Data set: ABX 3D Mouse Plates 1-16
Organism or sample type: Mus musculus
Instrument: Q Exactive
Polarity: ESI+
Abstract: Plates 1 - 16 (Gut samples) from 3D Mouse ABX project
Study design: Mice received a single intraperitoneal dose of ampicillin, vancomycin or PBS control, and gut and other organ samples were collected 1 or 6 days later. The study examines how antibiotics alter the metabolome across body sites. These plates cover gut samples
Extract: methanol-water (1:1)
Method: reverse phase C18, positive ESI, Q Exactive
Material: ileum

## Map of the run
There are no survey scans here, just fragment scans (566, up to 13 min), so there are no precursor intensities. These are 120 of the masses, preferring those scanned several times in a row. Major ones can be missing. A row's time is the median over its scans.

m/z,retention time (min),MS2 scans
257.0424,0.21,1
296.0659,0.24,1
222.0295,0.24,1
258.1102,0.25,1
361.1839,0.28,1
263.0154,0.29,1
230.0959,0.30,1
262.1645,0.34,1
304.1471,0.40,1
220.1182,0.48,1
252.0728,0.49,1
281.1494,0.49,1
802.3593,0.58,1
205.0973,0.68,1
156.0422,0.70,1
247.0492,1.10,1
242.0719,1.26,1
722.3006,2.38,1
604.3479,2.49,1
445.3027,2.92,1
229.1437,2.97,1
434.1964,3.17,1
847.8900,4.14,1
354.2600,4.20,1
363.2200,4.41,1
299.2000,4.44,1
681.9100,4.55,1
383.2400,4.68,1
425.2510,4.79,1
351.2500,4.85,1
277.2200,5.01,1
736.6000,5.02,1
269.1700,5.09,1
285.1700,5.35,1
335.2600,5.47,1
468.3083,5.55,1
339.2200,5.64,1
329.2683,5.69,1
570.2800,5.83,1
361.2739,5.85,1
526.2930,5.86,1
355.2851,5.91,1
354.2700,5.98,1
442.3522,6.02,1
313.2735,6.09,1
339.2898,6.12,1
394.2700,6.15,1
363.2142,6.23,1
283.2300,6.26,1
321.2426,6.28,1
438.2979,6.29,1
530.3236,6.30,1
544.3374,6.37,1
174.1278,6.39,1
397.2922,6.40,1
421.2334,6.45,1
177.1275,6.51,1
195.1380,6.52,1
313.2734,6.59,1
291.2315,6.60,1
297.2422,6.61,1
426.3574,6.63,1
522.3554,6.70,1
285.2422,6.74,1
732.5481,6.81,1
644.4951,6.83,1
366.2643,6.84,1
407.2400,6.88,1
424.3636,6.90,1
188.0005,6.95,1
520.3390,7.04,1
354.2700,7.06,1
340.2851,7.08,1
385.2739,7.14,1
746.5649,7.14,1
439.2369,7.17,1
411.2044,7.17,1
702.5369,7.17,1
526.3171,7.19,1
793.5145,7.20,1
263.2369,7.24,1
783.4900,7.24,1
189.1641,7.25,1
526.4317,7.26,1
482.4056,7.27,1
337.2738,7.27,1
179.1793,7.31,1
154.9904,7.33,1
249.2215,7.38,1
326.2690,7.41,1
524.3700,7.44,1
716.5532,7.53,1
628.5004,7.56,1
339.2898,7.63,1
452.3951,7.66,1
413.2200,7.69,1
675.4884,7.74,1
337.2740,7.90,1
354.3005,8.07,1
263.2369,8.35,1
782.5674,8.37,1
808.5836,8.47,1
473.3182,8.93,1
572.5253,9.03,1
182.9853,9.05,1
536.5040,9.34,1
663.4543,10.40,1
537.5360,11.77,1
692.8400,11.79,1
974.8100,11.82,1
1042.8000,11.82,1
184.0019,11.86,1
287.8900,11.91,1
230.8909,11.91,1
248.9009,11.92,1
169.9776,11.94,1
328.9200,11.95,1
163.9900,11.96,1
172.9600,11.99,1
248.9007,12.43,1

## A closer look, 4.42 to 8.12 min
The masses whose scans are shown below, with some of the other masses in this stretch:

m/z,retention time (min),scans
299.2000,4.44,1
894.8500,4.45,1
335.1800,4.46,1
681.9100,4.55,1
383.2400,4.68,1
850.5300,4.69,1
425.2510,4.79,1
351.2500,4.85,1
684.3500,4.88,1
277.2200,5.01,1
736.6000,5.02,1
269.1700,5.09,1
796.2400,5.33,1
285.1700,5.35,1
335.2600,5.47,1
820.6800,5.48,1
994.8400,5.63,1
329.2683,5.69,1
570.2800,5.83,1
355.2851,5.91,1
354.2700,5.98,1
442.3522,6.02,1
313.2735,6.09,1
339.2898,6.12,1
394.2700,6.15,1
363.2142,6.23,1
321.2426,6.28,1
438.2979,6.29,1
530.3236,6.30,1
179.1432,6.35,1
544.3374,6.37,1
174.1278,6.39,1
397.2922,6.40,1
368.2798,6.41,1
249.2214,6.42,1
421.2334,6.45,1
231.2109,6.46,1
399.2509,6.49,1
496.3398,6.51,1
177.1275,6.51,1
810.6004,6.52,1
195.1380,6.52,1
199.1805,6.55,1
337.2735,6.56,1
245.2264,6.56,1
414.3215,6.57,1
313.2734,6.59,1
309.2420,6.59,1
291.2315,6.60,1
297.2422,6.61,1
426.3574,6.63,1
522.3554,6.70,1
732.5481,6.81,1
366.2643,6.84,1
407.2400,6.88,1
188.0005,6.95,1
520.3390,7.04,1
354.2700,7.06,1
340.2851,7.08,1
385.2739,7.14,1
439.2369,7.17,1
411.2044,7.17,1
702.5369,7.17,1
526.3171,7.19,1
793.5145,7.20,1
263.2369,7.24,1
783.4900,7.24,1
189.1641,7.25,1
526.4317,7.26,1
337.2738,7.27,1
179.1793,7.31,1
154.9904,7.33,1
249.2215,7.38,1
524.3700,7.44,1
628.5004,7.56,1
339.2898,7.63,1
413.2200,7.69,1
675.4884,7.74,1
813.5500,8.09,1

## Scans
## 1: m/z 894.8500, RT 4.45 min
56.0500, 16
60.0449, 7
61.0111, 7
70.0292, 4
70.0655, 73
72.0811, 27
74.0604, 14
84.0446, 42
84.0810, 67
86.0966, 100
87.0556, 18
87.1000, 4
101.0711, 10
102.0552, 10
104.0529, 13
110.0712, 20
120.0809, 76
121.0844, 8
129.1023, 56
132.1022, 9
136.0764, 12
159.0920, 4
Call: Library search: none. No confident formula. Small ions: 136.0764 C8H10NO+, 132.1022 C6H14NO2+, 129.1023 C6H13N2O+, 120.0809 C8H10N+, 110.0712 C5H8N3+, 102.0552 C4H8NO2+, 101.0711 C4H9N2O+, 87.0556 C3H7N2O+, 86.0966 C5H12N+, 84.0810 C5H10N+, 84.0446 C4H6NO+, 74.0604 C3H8NO+, 72.0811 C4H10N+, 70.0655 C4H8N+, 60.0449 C2H6NO+, 56.0500 C3H6N+.

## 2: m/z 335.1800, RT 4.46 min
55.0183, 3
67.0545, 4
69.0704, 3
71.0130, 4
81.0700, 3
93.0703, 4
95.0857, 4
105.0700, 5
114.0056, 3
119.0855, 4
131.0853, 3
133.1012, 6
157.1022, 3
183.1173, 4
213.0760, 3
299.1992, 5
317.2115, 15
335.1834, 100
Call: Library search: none. No confident formula. Small ions: 133.1012 C10H13+, 131.0853 C10H11+, 119.0855 C9H11+, 105.0700 C8H9+, 95.0857 C7H11+, 93.0703 C7H9+, 81.0700 C6H9+, 71.0130 C3H3O2+, 69.0704 C5H9+, 67.0545 C5H7+, 55.0183 C3H3O+.

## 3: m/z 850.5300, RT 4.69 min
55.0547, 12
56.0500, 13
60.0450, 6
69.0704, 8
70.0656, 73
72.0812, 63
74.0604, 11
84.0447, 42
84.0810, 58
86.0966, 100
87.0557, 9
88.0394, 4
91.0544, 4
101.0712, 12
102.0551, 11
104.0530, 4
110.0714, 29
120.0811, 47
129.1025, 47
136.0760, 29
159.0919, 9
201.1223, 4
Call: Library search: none. No confident formula. Small ions: 159.0919 C10H11N2+, 136.0760 C8H10NO+, 129.1025 C6H13N2O+, 120.0811 C8H10N+, 110.0714 C5H8N3+, 102.0551 C4H8NO2+, 101.0712 C4H9N2O+, 87.0557 C3H7N2O+, 86.0966 C5H12N+, 84.0810 C5H10N+, 84.0447 C4H6NO+, 74.0604 C3H8NO+, 72.0812 C4H10N+, 70.0656 C4H8N+, 69.0704 C5H9+, 60.0450 C2H6NO+, 56.0500 C3H6N+, 55.0547 C4H7+.

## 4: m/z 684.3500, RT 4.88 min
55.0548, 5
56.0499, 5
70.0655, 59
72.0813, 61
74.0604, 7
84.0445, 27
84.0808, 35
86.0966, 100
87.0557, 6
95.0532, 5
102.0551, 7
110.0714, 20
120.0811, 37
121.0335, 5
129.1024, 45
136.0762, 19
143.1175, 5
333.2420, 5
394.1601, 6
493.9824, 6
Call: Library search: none. Formula candidates: C36H50N3O10+ 0.10. Small ions: 136.0762 C8H10NO+, 129.1024 C6H13N2O+, 120.0811 C8H10N+, 110.0714 C5H8N3+, 102.0551 C4H8NO2+, 87.0557 C3H7N2O+, 86.0966 C5H12N+, 84.0808 C5H10N+, 84.0445 C4H6NO+, 74.0604 C3H8NO+, 72.0813 C4H10N+, 70.0655 C4H8N+.

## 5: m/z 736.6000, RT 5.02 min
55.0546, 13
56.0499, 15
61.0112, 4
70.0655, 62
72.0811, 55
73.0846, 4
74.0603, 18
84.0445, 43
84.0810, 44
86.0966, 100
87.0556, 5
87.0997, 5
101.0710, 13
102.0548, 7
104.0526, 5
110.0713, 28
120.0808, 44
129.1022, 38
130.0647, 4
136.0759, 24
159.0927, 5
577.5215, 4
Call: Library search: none. No confident formula. Small ions: 136.0759 C8H10NO+, 129.1022 C6H13N2O+, 120.0808 C8H10N+, 110.0713 C5H8N3+, 102.0548 C4H8NO2+, 101.0710 C4H9N2O+, 87.0556 C3H7N2O+, 86.0966 C5H12N+, 84.0810 C5H10N+, 84.0445 C4H6NO+, 74.0603 C3H8NO+, 72.0811 C4H10N+, 70.0655 C4H8N+, 56.0499 C3H6N+, 55.0546 C4H7+.

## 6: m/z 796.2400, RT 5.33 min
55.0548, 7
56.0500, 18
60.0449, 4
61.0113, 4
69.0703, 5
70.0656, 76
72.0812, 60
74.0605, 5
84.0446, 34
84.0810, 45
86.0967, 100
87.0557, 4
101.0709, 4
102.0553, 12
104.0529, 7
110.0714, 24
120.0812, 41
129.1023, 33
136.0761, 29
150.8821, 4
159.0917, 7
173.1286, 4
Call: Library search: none. No confident formula. Small ions: 159.0917 C10H11N2+, 136.0761 C8H10NO+, 129.1023 C6H13N2O+, 120.0812 C8H10N+, 110.0714 C5H8N3+, 102.0553 C4H8NO2+, 86.0967 C5H12N+, 84.0810 C5H10N+, 84.0446 C4H6NO+, 74.0605 C3H8NO+, 72.0812 C4H10N+, 70.0656 C4H8N+, 69.0703 C5H9+, 56.0500 C3H6N+, 55.0548 C4H7+.

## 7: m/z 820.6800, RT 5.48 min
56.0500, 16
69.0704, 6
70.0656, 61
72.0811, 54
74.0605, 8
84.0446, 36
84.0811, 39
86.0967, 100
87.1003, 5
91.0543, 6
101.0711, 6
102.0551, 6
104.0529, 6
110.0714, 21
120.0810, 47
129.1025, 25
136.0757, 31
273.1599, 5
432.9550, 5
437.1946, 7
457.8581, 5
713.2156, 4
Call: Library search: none. No confident formula. Small ions: 136.0757 C8H10NO+, 129.1025 C6H13N2O+, 120.0810 C8H10N+, 110.0714 C5H8N3+, 102.0551 C4H8NO2+, 101.0711 C4H9N2O+, 91.0543 C7H7+, 86.0967 C5H12N+, 84.0811 C5H10N+, 84.0446 C4H6NO+, 74.0605 C3H8NO+, 72.0811 C4H10N+, 70.0656 C4H8N+, 69.0704 C5H9+, 56.0500 C3H6N+.

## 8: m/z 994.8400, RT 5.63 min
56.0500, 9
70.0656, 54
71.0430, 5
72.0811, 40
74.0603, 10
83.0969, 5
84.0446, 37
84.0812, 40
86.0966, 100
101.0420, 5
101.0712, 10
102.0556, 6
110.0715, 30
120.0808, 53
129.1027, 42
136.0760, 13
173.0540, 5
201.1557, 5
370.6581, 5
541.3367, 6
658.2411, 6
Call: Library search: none. No confident formula. Small ions: 136.0760 C8H10NO+, 129.1027 C6H13N2O+, 120.0808 C8H10N+, 110.0715 C5H8N3+, 102.0556 C4H8NO2+, 101.0712 C4H9N2O+, 86.0966 C5H12N+, 84.0812 C5H10N+, 84.0446 C4H6NO+, 74.0603 C3H8NO+, 72.0811 C4H10N+, 70.0656 C4H8N+, 56.0500 C3H6N+.

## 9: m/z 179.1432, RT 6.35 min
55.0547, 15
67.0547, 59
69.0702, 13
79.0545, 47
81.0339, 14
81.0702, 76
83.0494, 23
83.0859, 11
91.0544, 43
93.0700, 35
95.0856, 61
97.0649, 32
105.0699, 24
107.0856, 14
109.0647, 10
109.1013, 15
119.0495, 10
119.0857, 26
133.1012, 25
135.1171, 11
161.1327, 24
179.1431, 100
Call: The ion is C12H19O+. Confidence 0.99.
Annotated peaks: 179.1431 C12H19O+ precursor | 161.1327 C12H17+ loss of H2O | 135.1171 C10H15+ loss of C2H4O | 133.1012 C10H13+ loss of C2H6O | 119.0857 C9H11+ loss of C3H8O | 109.1013 C8H13+ loss of C4H6O | 109.0647 C7H9O+ loss of C5H10 | 107.0856 C8H11+ loss of C4H8O | 105.0699 C8H9+ loss of C4H10O | 97.0649 C6H9O+ loss of C6H10 | 95.0856 C7H11+ loss of C5H8O | 93.0700 C7H9+ loss of C5H10O | 91.0544 C7H7+ loss of C5H12O | 83.0859 C6H11+ loss of C6H8O | 83.0494 C5H7O+ loss of C7H12 | 81.0702 C6H9+ loss of C6H10O | 81.0339 C5H5O+ loss of C7H14 | 79.0545 C6H7+ | 69.0702 C5H9+ | 67.0547 C5H7+ | 55.0547 C4H7+

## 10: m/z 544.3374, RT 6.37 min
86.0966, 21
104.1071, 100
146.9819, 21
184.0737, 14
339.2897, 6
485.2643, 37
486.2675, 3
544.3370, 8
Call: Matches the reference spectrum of LPC 18:1: C26H52NO7P, ion [M+Na]+. The chain is known only by its carbons and double bonds. Class: lysophosphatidylcholine.
Annotated peaks: 544.3370 C26H52NNaO7P+ precursor | 485.2643 C23H43NaO7P+ loss of C3H9N | 339.2897 C21H39O3+ | 146.9819 C2H5NaO4P+ | 104.1071 C5H14NO+ | 86.0966 C5H12N+

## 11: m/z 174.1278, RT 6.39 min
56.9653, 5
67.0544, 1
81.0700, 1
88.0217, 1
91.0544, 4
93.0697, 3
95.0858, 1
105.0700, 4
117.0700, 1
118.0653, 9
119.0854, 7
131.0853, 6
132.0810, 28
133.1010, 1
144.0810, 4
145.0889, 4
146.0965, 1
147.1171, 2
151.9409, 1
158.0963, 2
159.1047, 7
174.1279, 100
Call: Tentative: 2,2,4-Trimethyl-1,2-dihydroquinoline (C12H15N, [M+H]+), CC1=CC(C)(C)Nc2ccccc21, or a close isomer. Belongs to Quinolines and derivatives.
Annotated peaks: 174.1279 C12H16N+ precursor | 159.1047 C11H13N+• | 158.0963 C11H12N+ loss of CH4 | 145.0889 C10H11N+• | 144.0810 C10H10N+ loss of C2H6 | 132.0810 C9H10N+ loss of C3H6 | 118.0653 C8H8N+ loss of C4H8

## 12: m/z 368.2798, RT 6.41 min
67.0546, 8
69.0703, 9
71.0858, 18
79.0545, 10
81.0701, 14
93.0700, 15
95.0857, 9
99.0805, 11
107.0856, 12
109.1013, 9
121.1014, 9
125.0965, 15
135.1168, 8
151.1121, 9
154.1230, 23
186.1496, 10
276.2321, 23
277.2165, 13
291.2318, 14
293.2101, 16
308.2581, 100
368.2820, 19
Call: The ion is C21H38NO4+. Confidence 0.98.
Annotated peaks: 368.2820 C21H38NO4+ precursor | 308.2581 C19H34NO2+ loss of C2H4O2 | 291.2318 C19H31O2+ loss of C2H7NO2 | 277.2165 C18H29O2+ loss of C3H9NO2 | 276.2321 C18H30NO+ loss of C3H8O3 | 186.1496 C10H20NO2+ | 154.1230 C9H16NO+ | 151.1121 C10H15O+ | 135.1168 C10H15+ | 125.0965 C8H13O+ | 121.1014 C9H13+ | 109.1013 C8H13+ | 107.0856 C8H11+ | 99.0805 C6H11O+ | 95.0857 C7H11+ | 93.0700 C7H9+ | 81.0701 C6H9+ | 79.0545 C6H7+ | 71.0858 C5H11+ | 69.0703 C5H9+ | 67.0546 C5H7+

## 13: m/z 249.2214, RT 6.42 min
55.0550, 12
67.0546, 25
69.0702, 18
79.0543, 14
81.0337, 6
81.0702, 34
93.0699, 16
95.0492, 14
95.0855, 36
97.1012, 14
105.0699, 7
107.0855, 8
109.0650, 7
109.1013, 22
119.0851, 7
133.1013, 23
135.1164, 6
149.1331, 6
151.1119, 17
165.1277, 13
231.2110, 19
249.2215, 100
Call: The ion is C17H29O+. Confidence 1.00.
Annotated peaks: 249.2215 C17H29O+ precursor | 231.2110 C17H27+ loss of H2O | 165.1277 C11H17O+ loss of C6H12 | 151.1119 C10H15O+ loss of C7H14 | 149.1331 C11H17+ | 135.1164 C10H15+ | 133.1013 C10H13+ | 119.0851 C9H11+ | 109.1013 C8H13+ | 109.0650 C7H9O+ | 107.0855 C8H11+ | 105.0699 C8H9+ | 97.1012 C7H13+ | 95.0855 C7H11+ | 95.0492 C6H7O+ | 93.0699 C7H9+ | 81.0702 C6H9+ | 81.0337 C5H5O+ | 79.0543 C6H7+ | 69.0702 C5H9+ | 67.0546 C5H7+ | 55.0550 C4H7+

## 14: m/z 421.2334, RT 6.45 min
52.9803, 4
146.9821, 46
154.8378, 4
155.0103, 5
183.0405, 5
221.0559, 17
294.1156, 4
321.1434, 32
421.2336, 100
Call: C18H39NaO7P+; most likely C18H39O7P as [M+Na]+. No structure assigned. Confidence 0.97. Class: Organic phosphoric acids and derivatives.
Annotated peaks: 421.2336 C18H39NaO7P+ precursor | 321.1434 C12H27NaO6P+ | 221.0559 C6H15NaO5P+ | 146.9821 C2H5NaO4P+
Chance of each structure for C18H39O7P [M+Na]+: Tri(butoxyethyl)phosphate, CCCCOCCOP(=O)(OCCOCCCC)OCCOCCCC: 0.17 | none of these: 0.83

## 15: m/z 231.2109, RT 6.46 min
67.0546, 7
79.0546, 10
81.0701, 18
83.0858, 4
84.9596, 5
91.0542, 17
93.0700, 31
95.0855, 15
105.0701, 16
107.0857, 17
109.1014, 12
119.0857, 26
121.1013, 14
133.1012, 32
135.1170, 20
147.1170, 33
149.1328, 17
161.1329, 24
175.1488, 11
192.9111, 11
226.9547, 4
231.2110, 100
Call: The ion is C17H27+. Confidence 1.00.
Annotated peaks: 231.2110 C17H27+ precursor | 175.1488 C13H19+ loss of C4H8 | 161.1329 C12H17+ loss of C5H10 | 149.1328 C11H17+ loss of C6H10 | 147.1170 C11H15+ loss of C6H12 | 135.1170 C10H15+ loss of C7H12 | 133.1012 C10H13+ loss of C7H14 | 121.1013 C9H13+ | 119.0857 C9H11+ | 109.1014 C8H13+ | 107.0857 C8H11+ | 105.0701 C8H9+ | 95.0855 C7H11+ | 93.0700 C7H9+ | 91.0542 C7H7+ | 83.0858 C6H11+ | 81.0701 C6H9+ | 79.0546 C6H7+ | 67.0546 C5H7+

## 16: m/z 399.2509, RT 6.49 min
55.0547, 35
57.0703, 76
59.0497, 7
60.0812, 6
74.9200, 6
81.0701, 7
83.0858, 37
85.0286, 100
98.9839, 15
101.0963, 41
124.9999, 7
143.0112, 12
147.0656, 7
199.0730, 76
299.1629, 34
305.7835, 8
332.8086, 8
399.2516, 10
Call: Comes out with scan 14, and together they fit one molecule, C18H39O7P, as [M+Na]+ there and [M+H]+ here. [M+H]+ of C18H39O7P: Tri(butoxyethyl)phosphate, CCCCOCCOP(=O)(OCCOCCCC)OCCOCCCC. Confidence 0.94. Class: Organic phosphoric acids and derivatives.
Annotated peaks: 399.2516 C18H40O7P+ precursor | 299.1629 C12H28O6P+ (piece *OP(=O)(OCCOCCCC)OCCOCCCC) | 199.0730 C6H16O5P+ | 147.0656 C6H11O4+ | 143.0112 C2H8O5P+ | 124.9999 C2H6O4P+ | 101.0963 C6H13O+ (piece *CCOCCCC) | 98.9839 H4O4P+ | 85.0286 C4H5O2+ | 83.0858 C6H11+ | 81.0701 C6H9+ | 59.0497 C3H7O+ | 57.0703 C4H9+ (piece *CCCC) | 55.0547 C4H7+
Chance of each structure for C18H39O7P [M+H]+: Tri(butoxyethyl)phosphate, CCCCOCCOP(=O)(OCCOCCCC)OCCOCCCC: 0.94 | none of these: 0.06

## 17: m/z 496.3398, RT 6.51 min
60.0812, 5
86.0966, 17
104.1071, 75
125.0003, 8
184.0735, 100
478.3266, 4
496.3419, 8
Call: Level 3: LPC 16:0 | C24H50NO7P | [M+H]+.
Annotated peaks: 496.3419 C24H51NO7P+ precursor | 184.0735 C5H15NO4P+ | 125.0003 C2H6O4P+ | 104.1071 C5H14NO+ | 86.0966 C5H12N+ | 60.0812 C3H10N+

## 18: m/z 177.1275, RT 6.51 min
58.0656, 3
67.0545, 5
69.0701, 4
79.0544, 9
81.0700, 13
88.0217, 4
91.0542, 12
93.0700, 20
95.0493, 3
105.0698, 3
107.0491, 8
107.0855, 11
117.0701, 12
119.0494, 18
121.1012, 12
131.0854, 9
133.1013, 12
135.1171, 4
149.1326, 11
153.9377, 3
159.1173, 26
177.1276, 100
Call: The ion is C12H17O+. Confidence 1.00.
Annotated peaks: 177.1276 C12H17O+ precursor | 159.1173 C12H15+ loss of H2O | 149.1326 C11H17+ loss of CO | 135.1171 C10H15+ loss of C2H2O | 133.1013 C10H13+ loss of C2H4O | 131.0854 C10H11+ loss of C2H6O | 121.1012 C9H13+ loss of C3H4O | 119.0494 C8H7O+ loss of C4H10 | 117.0701 C9H9+ loss of C3H8O | 107.0855 C8H11+ loss of C4H6O | 107.0491 C7H7O+ loss of C5H10 | 105.0698 C8H9+ loss of C4H8O | 95.0493 C6H7O+ loss of C6H10 | 93.0700 C7H9+ loss of C5H8O | 91.0542 C7H7+ loss of C5H10O | 81.0700 C6H9+ loss of C6H8O | 79.0544 C6H7+ loss of C6H10O | 69.0701 C5H9+ | 67.0545 C5H7+

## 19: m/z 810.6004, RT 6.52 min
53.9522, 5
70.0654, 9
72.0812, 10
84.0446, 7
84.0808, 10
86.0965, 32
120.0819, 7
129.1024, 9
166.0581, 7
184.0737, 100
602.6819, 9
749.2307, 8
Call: PC 38:4, C46H84NO8P, [M+H]+; phosphatidylcholine by its class-specific fragments.
Annotated peaks: 184.0737 C5H15NO4P+ | 120.0819 C8H10N+ | 86.0965 C5H12N+ | 84.0808 C5H10N+ | 84.0446 C4H6NO+ | 72.0812 C4H10N+ | 70.0654 C4H8N+

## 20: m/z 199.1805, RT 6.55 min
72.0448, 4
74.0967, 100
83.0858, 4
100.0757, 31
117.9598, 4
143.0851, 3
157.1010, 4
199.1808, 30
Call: C11H23N2O+; most likely C11H22N2O as [M+H]+. No structure assigned. Confidence 0.95. Class: Organic carbonic acids and derivatives.
Annotated peaks: 199.1808 C11H23N2O+ precursor | 100.0757 C5H10NO+ loss of C6H13N | 74.0967 C4H12N+
Chance of each structure for C11H22N2O [M+H]+: 3-cyclohexyl-1,1-diethylurea, CCN(CC)C(=O)NC1CCCCC1: 0.20 | none of these: 0.80

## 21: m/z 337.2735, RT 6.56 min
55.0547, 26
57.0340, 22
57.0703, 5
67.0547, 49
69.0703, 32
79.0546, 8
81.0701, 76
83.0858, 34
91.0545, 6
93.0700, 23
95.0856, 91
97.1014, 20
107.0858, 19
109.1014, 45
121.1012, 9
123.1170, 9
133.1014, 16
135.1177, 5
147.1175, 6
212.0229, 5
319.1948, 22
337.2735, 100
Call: The ion is C21H37O3+. Confidence 1.00.
Annotated peaks: 337.2735 C21H37O3+ precursor | 147.1175 C11H15+ | 135.1177 C10H15+ | 133.1014 C10H13+ | 123.1170 C9H15+ | 121.1012 C9H13+ | 109.1014 C8H13+ | 107.0858 C8H11+ | 97.1014 C7H13+ | 95.0856 C7H11+ | 93.0700 C7H9+ | 91.0545 C7H7+ | 83.0858 C6H11+ | 81.0701 C6H9+ | 79.0546 C6H7+ | 69.0703 C5H9+ | 67.0547 C5H7+ | 57.0703 C4H9+ | 57.0340 C3H5O+ | 55.0547 C4H7+

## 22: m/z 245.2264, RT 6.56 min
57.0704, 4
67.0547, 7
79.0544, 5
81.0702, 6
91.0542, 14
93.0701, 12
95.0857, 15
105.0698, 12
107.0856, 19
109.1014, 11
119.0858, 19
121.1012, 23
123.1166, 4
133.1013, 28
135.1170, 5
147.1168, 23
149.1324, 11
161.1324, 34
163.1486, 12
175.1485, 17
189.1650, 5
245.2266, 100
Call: The ion is C18H29+. Confidence 1.00.
Annotated peaks: 245.2266 C18H29+ precursor | 189.1650 C14H21+ loss of C4H8 | 175.1485 C13H19+ loss of C5H10 | 163.1486 C12H19+ loss of C6H10 | 161.1324 C12H17+ loss of C6H12 | 149.1324 C11H17+ loss of C7H12 | 147.1168 C11H15+ loss of C7H14 | 135.1170 C10H15+ | 133.1013 C10H13+ | 123.1166 C9H15+ | 121.1012 C9H13+ | 119.0858 C9H11+ | 109.1014 C8H13+ | 107.0856 C8H11+ | 105.0698 C8H9+ | 95.0857 C7H11+ | 93.0701 C7H9+ | 91.0542 C7H7+ | 81.0702 C6H9+ | 79.0544 C6H7+ | 67.0547 C5H7+ | 57.0704 C4H9+

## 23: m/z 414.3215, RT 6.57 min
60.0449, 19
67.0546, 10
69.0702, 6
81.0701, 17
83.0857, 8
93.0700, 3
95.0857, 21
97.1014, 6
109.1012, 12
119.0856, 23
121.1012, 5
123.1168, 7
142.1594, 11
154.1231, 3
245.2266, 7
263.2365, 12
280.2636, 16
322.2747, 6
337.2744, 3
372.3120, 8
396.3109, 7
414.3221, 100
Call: The ion is C23H44NO5+. Confidence 0.99.
Annotated peaks: 414.3221 C23H44NO5+ precursor | 396.3109 C23H42NO4+ loss of H2O | 372.3120 C21H42NO4+ loss of C2H2O | 337.2744 C21H37O3+ loss of C2H7NO2 | 322.2747 C20H36NO2+ loss of C3H8O3 | 280.2636 C18H34NO+ | 263.2365 C18H31O+ | 154.1231 C9H16NO+ | 142.1594 C9H20N+ | 123.1168 C9H15+ | 121.1012 C9H13+ | 119.0856 C9H11+ | 109.1012 C8H13+ | 97.1014 C7H13+ | 95.0857 C7H11+ | 93.0700 C7H9+ | 83.0857 C6H11+ | 81.0701 C6H9+ | 69.0702 C5H9+ | 67.0546 C5H7+ | 60.0449 C2H6NO+

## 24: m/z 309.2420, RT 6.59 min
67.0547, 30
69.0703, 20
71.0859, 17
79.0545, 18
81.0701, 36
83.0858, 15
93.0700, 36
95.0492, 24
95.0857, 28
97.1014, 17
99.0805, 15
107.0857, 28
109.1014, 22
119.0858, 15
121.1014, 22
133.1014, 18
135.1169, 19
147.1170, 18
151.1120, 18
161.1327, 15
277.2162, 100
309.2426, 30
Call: A weak lead: FA 18:3;O methyl ester, C19H32O3, [M+H]+. Confidence 0.63.
Annotated peaks: 309.2426 C19H33O3+ precursor | 277.2162 C18H29O2+ loss of CH4O | 161.1327 C12H17+ | 151.1120 C10H15O+ | 147.1170 C11H15+ | 135.1169 C10H15+ | 133.1014 C10H13+ | 121.1014 C9H13+ | 119.0858 C9H11+ | 109.1014 C8H13+ | 107.0857 C8H11+ | 99.0805 C6H11O+ | 97.1014 C7H13+ | 95.0857 C7H11+ | 95.0492 C6H7O+ | 93.0700 C7H9+ | 83.0858 C6H11+ | 81.0701 C6H9+ | 79.0545 C6H7+ | 71.0859 C5H11+ | 69.0703 C5H9+ | 67.0547 C5H7+

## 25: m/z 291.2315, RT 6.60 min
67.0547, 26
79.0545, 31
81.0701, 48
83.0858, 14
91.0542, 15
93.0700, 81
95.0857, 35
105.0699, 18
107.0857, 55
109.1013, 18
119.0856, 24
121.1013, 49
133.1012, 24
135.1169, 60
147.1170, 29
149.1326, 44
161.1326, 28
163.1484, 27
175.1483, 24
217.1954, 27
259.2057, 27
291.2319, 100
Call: Appears at about the same time as scan 24, and together they fit one molecule, C19H32O3, as [M+H]+ there and [M+H-H2O]+ here. So this ion is probably C19H31O2+.
Annotated peaks: 291.2319 C19H31O2+ precursor | 259.2057 C18H27O+ loss of CH4O | 217.1954 C16H25+ loss of C3H6O2 | 175.1483 C13H19+ | 163.1484 C12H19+ | 161.1326 C12H17+ | 149.1326 C11H17+ | 147.1170 C11H15+ | 135.1169 C10H15+ | 133.1012 C10H13+ | 121.1013 C9H13+ | 119.0856 C9H11+ | 109.1013 C8H13+ | 107.0857 C8H11+ | 105.0699 C8H9+ | 95.0857 C7H11+ | 93.0700 C7H9+ | 91.0542 C7H7+ | 83.0858 C6H11+ | 81.0701 C6H9+ | 79.0545 C6H7+ | 67.0547 C5H7+

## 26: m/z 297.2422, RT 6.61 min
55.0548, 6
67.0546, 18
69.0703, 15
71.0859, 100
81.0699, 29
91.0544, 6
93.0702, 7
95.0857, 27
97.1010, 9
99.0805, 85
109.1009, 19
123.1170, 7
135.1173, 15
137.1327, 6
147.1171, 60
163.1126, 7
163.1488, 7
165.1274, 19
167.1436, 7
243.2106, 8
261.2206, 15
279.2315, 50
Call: The ion is C18H33O3+. Confidence 1.00.
Annotated peaks: 279.2315 C18H31O2+ loss of H2O | 261.2206 C18H29O+ loss of 2 H2O | 243.2106 C18H27+ loss of 3 H2O | 167.1436 C11H19O+ | 165.1274 C11H17O+ | 163.1488 C12H19+ | 163.1126 C11H15O+ | 147.1171 C11H15+ | 137.1327 C10H17+ | 135.1173 C10H15+ | 123.1170 C9H15+ | 109.1009 C8H13+ | 99.0805 C6H11O+ | 97.1010 C7H13+ | 95.0857 C7H11+ | 93.0702 C7H9+ | 91.0544 C7H7+ | 81.0699 C6H9+ | 71.0859 C5H11+ | 69.0703 C5H9+ | 67.0546 C5H7+ | 55.0548 C4H7+

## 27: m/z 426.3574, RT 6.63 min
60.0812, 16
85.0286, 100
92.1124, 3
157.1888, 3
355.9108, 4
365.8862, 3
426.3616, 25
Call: The ion is C25H48NO4+. Confidence 0.94. Class: Fatty Acyls.
Annotated peaks: 426.3616 C25H48NO4+ precursor | 85.0286 C4H5O2+ | 60.0812 C3H10N+

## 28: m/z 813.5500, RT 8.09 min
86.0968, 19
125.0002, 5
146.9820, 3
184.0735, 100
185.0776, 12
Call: The ion is C44H79NO10P+. Confidence 0.94. Class: Glycerophospholipids. What was isolated is the M+1 isotope of that ion.

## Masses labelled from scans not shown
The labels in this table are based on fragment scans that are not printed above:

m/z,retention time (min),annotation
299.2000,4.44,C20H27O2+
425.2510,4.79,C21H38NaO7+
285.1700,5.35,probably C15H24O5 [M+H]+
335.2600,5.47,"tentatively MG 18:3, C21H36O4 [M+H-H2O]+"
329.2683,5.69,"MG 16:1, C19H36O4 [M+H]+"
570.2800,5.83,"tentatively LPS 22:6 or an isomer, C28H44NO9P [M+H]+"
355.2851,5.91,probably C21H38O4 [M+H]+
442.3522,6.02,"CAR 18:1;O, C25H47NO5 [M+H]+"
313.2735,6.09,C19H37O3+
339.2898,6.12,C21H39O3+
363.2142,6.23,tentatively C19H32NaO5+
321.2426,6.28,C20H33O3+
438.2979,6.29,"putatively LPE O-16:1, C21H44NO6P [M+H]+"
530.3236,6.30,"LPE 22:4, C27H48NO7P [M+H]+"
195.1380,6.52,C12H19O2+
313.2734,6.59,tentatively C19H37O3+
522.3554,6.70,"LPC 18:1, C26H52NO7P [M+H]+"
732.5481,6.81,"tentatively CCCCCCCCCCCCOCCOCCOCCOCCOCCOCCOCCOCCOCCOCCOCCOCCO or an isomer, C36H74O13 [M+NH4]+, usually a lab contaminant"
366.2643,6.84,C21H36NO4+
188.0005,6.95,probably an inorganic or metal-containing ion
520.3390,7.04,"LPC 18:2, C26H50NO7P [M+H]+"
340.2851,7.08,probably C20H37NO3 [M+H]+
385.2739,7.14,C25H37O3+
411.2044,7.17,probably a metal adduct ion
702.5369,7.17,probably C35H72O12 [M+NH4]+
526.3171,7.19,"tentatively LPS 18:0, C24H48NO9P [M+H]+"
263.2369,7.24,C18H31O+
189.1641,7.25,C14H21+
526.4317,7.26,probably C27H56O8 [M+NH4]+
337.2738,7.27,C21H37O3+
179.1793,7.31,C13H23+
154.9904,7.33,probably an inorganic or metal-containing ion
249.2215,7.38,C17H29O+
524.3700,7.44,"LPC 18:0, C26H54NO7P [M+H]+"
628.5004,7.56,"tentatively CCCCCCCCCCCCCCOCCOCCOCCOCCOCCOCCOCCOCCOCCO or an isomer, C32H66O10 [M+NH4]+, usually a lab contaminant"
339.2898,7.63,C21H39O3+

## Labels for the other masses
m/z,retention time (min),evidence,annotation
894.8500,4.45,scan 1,unknown
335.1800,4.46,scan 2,unknown
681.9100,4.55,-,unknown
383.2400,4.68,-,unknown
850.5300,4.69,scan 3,unknown
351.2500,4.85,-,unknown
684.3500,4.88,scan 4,unknown
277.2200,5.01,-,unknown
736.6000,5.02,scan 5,unknown
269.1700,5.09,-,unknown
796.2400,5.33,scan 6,unknown
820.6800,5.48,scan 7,unknown
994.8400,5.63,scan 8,unknown
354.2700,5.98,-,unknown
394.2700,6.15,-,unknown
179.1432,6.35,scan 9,C12H19O+
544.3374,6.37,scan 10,"putatively LPC 18:1, C26H52NO7P [M+Na]+"
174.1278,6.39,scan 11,"tentatively 2,2,4-Trimethyl-1,2-dihydroquinoline or an isomer, C12H15N [M+H]+, usually a lab contaminant"
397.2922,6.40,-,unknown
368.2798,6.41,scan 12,C21H38NO4+
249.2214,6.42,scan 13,C17H29O+
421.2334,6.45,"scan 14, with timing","probably [M+Na]+ of the molecule that gives 399.2509 (Tri(butoxyethyl)phosphate), usually a lab contaminant"
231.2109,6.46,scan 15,C17H27+
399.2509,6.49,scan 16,"Tri(butoxyethyl)phosphate, C18H39O7P [M+H]+, usually a lab contaminant"
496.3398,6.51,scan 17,"LPC 16:0, C24H50NO7P [M+H]+"
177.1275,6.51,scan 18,C12H17O+
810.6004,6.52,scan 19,"PC 38:4, C46H84NO8P [M+H]+"
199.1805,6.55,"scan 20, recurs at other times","probably C11H22N2O [M+H]+ (perhaps background, or a peak's tail)"
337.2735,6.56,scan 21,C21H37O3+
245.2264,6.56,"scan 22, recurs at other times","C18H29+ (perhaps background, or a peak's tail)"
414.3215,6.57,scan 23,C23H44NO5+
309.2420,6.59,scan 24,"tentatively FA 18:3;O methyl ester, C19H32O3 [M+H]+"
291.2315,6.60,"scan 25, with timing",probably [M+H-H2O]+ of the molecule that gives 309.2420 (tentatively FA 18:3;O methyl ester)
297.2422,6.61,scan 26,C18H33O3+
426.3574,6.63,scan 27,C25H48NO4+
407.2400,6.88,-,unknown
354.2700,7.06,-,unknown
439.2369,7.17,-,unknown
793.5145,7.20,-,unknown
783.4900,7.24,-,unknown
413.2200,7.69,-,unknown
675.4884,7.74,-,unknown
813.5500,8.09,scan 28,perhaps an isotope peak of C44H79NO10P+

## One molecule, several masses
- At 6.49 min, 2 masses probably come from one molecule, Tri(butoxyethyl)phosphate (C18H39O7P), usually a lab contaminant: 399.2509 [M+H]+ and 421.2334 [M+Na]+.
- At 6.59 min, 2 masses probably come from one molecule, tentatively FA 18:3;O methyl ester (C19H32O3): 309.2420 [M+H]+ and 291.2315 [M+H-H2O]+.